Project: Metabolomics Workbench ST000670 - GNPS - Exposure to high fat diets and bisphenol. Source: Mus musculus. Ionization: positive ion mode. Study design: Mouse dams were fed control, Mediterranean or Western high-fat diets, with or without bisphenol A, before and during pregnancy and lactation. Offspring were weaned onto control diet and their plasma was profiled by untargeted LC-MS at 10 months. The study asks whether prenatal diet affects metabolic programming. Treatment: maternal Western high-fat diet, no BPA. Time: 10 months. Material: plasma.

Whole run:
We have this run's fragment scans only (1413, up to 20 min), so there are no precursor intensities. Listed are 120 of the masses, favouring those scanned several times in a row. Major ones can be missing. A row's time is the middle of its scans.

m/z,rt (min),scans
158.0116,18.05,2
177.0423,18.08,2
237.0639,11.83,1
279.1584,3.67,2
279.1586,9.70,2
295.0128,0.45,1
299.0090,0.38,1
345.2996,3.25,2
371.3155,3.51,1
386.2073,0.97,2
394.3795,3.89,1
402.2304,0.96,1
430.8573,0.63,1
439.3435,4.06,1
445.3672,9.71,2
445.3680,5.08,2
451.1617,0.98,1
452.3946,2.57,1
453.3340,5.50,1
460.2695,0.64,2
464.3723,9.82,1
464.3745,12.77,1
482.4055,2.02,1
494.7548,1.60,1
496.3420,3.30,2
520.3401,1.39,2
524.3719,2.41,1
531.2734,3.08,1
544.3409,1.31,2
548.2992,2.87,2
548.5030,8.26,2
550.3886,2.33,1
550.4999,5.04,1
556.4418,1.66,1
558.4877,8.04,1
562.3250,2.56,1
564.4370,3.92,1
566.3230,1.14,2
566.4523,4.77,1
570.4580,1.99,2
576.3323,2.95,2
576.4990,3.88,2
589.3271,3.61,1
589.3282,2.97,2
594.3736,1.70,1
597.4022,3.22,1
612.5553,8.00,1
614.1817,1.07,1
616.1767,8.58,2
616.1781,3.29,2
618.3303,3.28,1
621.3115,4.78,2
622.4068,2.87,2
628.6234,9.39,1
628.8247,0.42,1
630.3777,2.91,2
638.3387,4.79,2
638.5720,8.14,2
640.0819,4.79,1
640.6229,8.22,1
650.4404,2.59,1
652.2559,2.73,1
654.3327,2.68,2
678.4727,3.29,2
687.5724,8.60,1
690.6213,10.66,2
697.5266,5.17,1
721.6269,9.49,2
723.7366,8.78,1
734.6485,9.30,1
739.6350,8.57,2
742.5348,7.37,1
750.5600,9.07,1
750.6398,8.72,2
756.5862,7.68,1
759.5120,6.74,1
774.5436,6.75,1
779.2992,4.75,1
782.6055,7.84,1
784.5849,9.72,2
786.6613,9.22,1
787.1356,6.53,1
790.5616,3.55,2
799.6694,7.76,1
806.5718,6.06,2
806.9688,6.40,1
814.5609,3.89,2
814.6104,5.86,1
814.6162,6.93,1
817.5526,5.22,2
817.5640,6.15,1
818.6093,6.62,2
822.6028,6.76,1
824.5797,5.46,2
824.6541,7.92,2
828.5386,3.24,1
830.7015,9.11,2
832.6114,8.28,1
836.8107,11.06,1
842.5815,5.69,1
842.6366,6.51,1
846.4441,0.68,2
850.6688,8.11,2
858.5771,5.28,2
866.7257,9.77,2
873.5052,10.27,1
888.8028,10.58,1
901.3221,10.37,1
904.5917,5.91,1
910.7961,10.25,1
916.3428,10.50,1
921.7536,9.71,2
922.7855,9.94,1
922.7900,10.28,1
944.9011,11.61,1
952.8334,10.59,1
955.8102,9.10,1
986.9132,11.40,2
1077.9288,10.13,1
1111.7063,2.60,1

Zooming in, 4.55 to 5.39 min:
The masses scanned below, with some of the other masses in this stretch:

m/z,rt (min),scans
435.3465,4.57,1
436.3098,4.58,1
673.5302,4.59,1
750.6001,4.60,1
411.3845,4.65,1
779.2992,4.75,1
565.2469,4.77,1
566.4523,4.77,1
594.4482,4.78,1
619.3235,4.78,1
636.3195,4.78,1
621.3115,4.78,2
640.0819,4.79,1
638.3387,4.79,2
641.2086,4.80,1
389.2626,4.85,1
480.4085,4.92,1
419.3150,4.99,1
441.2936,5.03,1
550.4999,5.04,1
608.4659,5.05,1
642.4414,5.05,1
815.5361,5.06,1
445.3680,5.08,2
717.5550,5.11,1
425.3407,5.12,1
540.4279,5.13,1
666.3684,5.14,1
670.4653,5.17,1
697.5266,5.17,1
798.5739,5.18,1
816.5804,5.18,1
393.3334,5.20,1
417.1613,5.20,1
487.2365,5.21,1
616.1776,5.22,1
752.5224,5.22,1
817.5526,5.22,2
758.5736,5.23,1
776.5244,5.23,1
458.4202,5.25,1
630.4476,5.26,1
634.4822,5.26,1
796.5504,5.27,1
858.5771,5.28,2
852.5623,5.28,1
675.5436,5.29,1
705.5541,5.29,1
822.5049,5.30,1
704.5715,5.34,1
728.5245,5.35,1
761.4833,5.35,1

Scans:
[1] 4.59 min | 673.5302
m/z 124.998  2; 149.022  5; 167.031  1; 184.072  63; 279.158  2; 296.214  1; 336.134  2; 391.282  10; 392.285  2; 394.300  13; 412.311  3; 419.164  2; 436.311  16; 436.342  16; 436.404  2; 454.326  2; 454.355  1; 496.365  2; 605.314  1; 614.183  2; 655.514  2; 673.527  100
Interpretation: [M+H]+ of SM 32:2;O2, C37H73N2O6P (rule-based lipid annotation). Sum composition; the individual chains are not resolved.
Peak assignments: 149.022 C8H5O3+; 184.072 C5H15NO4P+; 673.527 C37H74N2O6P+ precursor

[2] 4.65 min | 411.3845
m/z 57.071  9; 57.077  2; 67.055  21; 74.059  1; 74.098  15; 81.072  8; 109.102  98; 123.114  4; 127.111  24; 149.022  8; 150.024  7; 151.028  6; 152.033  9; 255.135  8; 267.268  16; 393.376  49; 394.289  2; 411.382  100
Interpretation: Composition C26H51O3+; not identified further.
Peak assignments: 57.071 C4H9+; 67.055 C5H7+; 109.102 C8H13+; 127.111 C8H15O+; 267.268 C18H35O+; 393.376 C26H49O2+; 411.382 C26H51O3+ precursor

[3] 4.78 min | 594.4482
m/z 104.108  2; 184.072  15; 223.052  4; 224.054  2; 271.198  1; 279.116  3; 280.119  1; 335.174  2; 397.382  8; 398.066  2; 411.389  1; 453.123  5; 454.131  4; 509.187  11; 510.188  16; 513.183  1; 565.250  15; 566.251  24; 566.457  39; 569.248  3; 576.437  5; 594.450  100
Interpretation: [M+H]+ of LPC 23:0, C31H64NO7P (rule-based lipid annotation). The spectrum gives chain length, not branching or attachment site.
Peak assignments: 104.108 C5H14NO+; 184.072 C5H15NO4P+; 397.382 C29H49+; 566.457 C30H65NO6P+; 576.437 C31H63NO6P+; 594.450 C31H65NO7P+ precursor

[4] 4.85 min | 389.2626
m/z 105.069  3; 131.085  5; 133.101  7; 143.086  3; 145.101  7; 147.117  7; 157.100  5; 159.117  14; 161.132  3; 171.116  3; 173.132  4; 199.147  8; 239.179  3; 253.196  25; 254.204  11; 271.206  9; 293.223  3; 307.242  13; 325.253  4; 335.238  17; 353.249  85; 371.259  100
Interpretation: Fragments with one fitting formula: 159.117 C12H15+, 147.117 C11H15+.

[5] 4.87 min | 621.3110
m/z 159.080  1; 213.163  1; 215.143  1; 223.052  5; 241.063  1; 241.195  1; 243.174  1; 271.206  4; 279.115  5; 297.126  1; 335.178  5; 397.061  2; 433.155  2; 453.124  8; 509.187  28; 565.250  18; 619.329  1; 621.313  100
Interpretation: Likely formula C33H50O7P2 ([M+H]+, ion C33H51O7P2+).
Peak assignments: 215.143 C15H19O+; 271.206 C19H27O+; 397.061 C17H19O7P2+; 433.155 C19H31O7P2+; 453.124 C21H27O7P2+; 509.187 C25H35O7P2+; 565.250 C29H43O7P2+; 621.313 C33H51O7P2+ precursor

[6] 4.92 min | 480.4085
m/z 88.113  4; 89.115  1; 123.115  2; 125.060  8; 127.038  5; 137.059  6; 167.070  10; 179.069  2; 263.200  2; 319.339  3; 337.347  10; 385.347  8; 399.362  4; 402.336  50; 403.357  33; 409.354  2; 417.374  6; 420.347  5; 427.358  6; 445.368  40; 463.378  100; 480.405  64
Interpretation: Composition C29H54NO4+; not identified further.
Peak assignments: 125.060 C7H9O2+; 127.038 C6H7O3+; 137.059 C8H9O2+; 167.070 C9H11O3+; 337.347 C23H45O+; 385.347 C27H45O+; 402.336 C26H44NO2+; 403.357 C27H47O2+; 417.374 C28H49O2+; 420.347 C26H46NO3+; 427.358 C29H47O2+; 445.368 C29H49O3+; 463.378 C29H51O4+; 480.405 C29H54NO4+ precursor

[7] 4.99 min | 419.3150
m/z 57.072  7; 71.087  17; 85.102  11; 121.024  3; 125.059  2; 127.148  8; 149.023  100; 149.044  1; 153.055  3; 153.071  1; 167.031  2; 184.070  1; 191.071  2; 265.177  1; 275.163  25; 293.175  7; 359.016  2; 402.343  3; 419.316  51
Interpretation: Composition C26H43O4+; not identified further.
Peak assignments: 71.087 C5H11+; 85.102 C6H13+; 127.148 C9H19+; 149.023 C8H5O3+; 275.163 C17H23O3+; 293.175 C17H25O4+; 419.316 C26H43O4+ precursor

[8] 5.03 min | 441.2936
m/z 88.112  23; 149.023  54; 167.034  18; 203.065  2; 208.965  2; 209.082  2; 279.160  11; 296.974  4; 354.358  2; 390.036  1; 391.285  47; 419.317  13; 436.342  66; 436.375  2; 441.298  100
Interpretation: Likely formula C26H42O4 ([M+Na]+, ion C26H42NaO4+). Class: Benzene and substituted derivatives. This ion alone may not settle the call.
Peak assignments: 149.023 C8H5O3+; 167.034 C8H7O4+; 279.160 C16H23O4+; 441.298 C26H42NaO4+ precursor

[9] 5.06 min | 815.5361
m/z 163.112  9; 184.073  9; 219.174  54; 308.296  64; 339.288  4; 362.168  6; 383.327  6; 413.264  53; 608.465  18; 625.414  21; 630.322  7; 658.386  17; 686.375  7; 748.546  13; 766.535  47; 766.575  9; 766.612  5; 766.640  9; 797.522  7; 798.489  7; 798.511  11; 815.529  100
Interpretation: Precursor loses NH3 to 798.511, H2O to 797.522.

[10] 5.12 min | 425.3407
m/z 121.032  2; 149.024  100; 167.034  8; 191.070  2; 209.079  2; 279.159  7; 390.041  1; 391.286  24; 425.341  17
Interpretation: Best ion formula, uncertain: C29H45O2+. May be an in-source fragment. Much of the strong signal is not assigned to this ion.

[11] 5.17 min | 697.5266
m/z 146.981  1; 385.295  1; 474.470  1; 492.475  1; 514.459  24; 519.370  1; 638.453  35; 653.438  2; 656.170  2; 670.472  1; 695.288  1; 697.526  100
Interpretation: Lipid SM 32:1;O2 (C37H75N2O6P, [M+Na]+); chains and positions are not fixed.
Peak assignments: 638.453 C34H66NNaO6P+; 697.526 C37H75N2NaO6P+ precursor

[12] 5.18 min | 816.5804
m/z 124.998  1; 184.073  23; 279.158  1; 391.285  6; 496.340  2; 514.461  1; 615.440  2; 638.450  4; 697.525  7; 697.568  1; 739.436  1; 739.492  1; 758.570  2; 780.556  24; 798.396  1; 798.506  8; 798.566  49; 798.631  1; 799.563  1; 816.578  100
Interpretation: Precursor loses H2O to 798.566, 2 H2O to 780.556.

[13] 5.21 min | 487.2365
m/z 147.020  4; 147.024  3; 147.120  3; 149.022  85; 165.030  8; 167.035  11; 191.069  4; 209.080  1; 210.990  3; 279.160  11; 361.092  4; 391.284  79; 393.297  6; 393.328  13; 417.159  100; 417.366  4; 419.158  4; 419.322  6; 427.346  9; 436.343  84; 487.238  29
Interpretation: Best ion formula, uncertain: C24H41O6P2+. A better scan would help confirm this.

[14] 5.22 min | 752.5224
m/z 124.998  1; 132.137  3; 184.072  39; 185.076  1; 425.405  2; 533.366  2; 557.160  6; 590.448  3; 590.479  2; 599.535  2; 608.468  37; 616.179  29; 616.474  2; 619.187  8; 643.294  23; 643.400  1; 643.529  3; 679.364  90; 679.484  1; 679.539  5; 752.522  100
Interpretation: Best ion formula, uncertain: C42H75NO8P+.

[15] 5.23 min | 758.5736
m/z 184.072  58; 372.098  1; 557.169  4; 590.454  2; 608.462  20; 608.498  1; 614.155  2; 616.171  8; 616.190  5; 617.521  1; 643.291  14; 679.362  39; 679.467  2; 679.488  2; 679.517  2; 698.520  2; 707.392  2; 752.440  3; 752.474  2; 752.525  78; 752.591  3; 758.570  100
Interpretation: PC 34:2, C42H80NO8P, [M+H]+; phosphatidylcholine by its class-specific fragments. Only the total of carbons and double bonds is known.
Peak assignments: 184.072 C5H15NO4P+; 758.570 C42H81NO8P+ precursor

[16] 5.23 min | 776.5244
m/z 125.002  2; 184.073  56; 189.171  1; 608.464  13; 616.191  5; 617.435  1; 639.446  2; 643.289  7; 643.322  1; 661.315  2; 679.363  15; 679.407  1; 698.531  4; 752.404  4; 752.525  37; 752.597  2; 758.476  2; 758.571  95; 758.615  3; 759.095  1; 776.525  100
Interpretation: Lipid: PC 36:7 (C44H74NO8P, [M+H]+). Only the total of carbons and double bonds is known.
Peak assignments: 184.073 C5H15NO4P+; 776.525 C44H75NO8P+ precursor

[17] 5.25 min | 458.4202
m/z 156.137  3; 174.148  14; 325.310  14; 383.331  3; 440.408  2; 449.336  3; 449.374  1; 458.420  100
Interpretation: Composition C27H56NO4+; not identified further. Class: Fatty Acyls. A better scan would help confirm this.
Peak assignments: 156.137 C9H18NO+; 174.148 C9H20NO2+; 325.310 C21H41O2+; 440.408 C27H54NO3+; 458.420 C27H56NO4+ precursor

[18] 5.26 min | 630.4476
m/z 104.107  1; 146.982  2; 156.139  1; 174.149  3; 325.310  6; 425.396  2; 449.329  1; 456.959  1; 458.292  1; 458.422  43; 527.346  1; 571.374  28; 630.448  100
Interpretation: Likely formula C32H66NO7P ([M+Na]+, ion C32H66NNaO7P+).
Peak assignments: 174.149 C9H20NO2+; 325.310 C21H41O2+; 425.396 C27H53O3+; 458.422 C27H56NO4+; 571.374 C29H57NaO7P+; 630.448 C32H66NNaO7P+ precursor

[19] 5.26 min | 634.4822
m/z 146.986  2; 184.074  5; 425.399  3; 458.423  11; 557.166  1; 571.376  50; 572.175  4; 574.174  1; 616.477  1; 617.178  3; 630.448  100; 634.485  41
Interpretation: Best ion formula, uncertain: C34H69NO7P+. Much of the strong signal is not assigned to this ion.

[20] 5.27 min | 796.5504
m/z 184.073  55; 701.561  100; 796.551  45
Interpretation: Best ion formula, uncertain: C44H79NO9P+. A better scan would help confirm this.

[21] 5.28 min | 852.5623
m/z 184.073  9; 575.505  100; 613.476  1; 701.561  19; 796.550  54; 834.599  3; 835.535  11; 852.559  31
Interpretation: Level 3: PI 34:2 | C43H79O13P | [M+NH4]+. Sum composition; the individual chains are not resolved.
Peak assignments: 575.505 C37H67O4+; 701.561 C40H77O9+; 835.535 C43H80O13P+; 852.559 C43H83NO13P+ precursor

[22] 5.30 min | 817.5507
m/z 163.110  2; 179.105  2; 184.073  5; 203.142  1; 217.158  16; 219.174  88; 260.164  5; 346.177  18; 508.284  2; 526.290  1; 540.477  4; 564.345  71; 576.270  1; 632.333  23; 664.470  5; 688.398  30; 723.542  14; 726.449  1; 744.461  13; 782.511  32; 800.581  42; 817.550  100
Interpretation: Likely formula C48H69N3O7 ([M+NH4]+, ion C48H73N4O7+).
Possible structures for C48H69N3O7 [M+NH4]+ (probability): CC(C)(C)c1cc(Cn2c(=O)n(Cc3cc(C(C)(C)C)c(O)c(C(C)(C)C)c3)c(=O)n(C(O)c3cc(C(C)(C)C)c(O)c(C(C)(C)C)c3)c2=O)cc(C(C)(C)C)c1O (in silico) (0.12); CC(C)(C)c1cc(Cn2c(=O)n(Cc3cc(C(C)(C)C)c(O)c(C(C)(C)C)c3)c(=O)n(Cc3cc(C(C)(C)C)c(O)c(C(C)(C)CO)c3)c2=O)cc(C(C)(C)C)c1O (in silico) (0.04); not listed (0.84)
Peak assignments: 217.158 C15H21O+; 219.174 C15H23O+; 260.164 C16H22NO2+; 564.345 C33H46N3O5+; 632.333 C36H46N3O7+; 688.398 C40H54N3O7+; 744.461 C44H62N3O7+; 782.511 C48H68N3O6+; 817.550 C48H73N4O7+ precursor

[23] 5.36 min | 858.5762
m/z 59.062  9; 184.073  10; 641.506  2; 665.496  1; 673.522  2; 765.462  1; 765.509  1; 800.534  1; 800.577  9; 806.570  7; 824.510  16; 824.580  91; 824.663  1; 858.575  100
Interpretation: Best ion formula, uncertain: C50H76N5O7+. This ion alone may not settle the call. Much of the strong signal is not assigned to this ion.

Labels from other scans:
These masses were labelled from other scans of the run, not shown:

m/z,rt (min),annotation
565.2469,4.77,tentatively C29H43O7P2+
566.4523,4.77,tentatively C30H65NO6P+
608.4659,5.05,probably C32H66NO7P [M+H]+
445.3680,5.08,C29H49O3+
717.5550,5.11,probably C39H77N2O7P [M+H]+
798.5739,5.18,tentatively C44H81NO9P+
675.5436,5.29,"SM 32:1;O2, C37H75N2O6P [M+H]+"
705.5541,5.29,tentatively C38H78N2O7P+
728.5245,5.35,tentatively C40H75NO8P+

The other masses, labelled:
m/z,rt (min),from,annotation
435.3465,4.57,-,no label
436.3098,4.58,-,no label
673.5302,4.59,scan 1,"SM 32:2;O2, C37H73N2O6P [M+H]+"
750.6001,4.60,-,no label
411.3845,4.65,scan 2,C26H51O3+
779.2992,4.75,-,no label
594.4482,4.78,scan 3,"LPC 23:0, C31H64NO7P [M+H]+"
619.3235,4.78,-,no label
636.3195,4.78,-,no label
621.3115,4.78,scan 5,probably C33H50O7P2 [M+H]+
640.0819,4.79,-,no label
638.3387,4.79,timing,probably [M+NH4]+ of the molecule that gives 621.3115 (C33H50O7P2)
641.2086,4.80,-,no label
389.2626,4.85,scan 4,no label
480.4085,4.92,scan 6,C29H54NO4+
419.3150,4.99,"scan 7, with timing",probably [M+H]+ of the molecule that gives 441.2936 (C26H42O4)
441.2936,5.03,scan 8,probably C26H42O4 [M+Na]+
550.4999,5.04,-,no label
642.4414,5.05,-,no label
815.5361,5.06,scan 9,no label
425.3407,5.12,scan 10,tentatively C29H45O2+ (the spectrum may be mixed)
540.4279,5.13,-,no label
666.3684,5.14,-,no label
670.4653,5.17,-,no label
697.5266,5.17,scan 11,"SM 32:1;O2, C37H75N2O6P [M+Na]+"
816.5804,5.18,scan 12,no label
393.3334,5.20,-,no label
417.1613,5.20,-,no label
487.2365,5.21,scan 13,tentatively C24H41O6P2+
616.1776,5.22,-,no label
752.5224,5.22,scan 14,tentatively C42H75NO8P+
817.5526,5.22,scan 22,probably C48H69N3O7 [M+NH4]+
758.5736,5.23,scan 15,"PC 34:2, C42H80NO8P [M+H]+"
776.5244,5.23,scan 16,"PC 36:7, C44H74NO8P [M+H]+"
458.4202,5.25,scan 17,probably C27H56NO4+
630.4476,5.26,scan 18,probably C32H66NO7P [M+Na]+
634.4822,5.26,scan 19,tentatively C34H69NO7P+ (the spectrum may be mixed)
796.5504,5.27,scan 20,tentatively C44H79NO9P+
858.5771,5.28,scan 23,tentatively C50H76N5O7+ (the spectrum may be mixed)
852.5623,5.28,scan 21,"PI 34:2, C43H79O13P [M+NH4]+"
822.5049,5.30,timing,probably [M+Na]+ of the molecule that gives 817.5526 (C48H69N3O7)
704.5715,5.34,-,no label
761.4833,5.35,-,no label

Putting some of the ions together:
- At 4.78 min, 2 masses probably come from one molecule, C33H50O7P2: 621.3115 [M+H]+ and 638.3387 [M+NH4]+.
- At 5.03 min, 2 masses probably come from one molecule, C26H42O4: 441.2936 [M+Na]+ and 419.3150 [M+H]+.
- At 5.22 min, 2 masses probably come from one molecule, C48H69N3O7: 817.5526 [M+NH4]+ and 822.5049 [M+Na]+.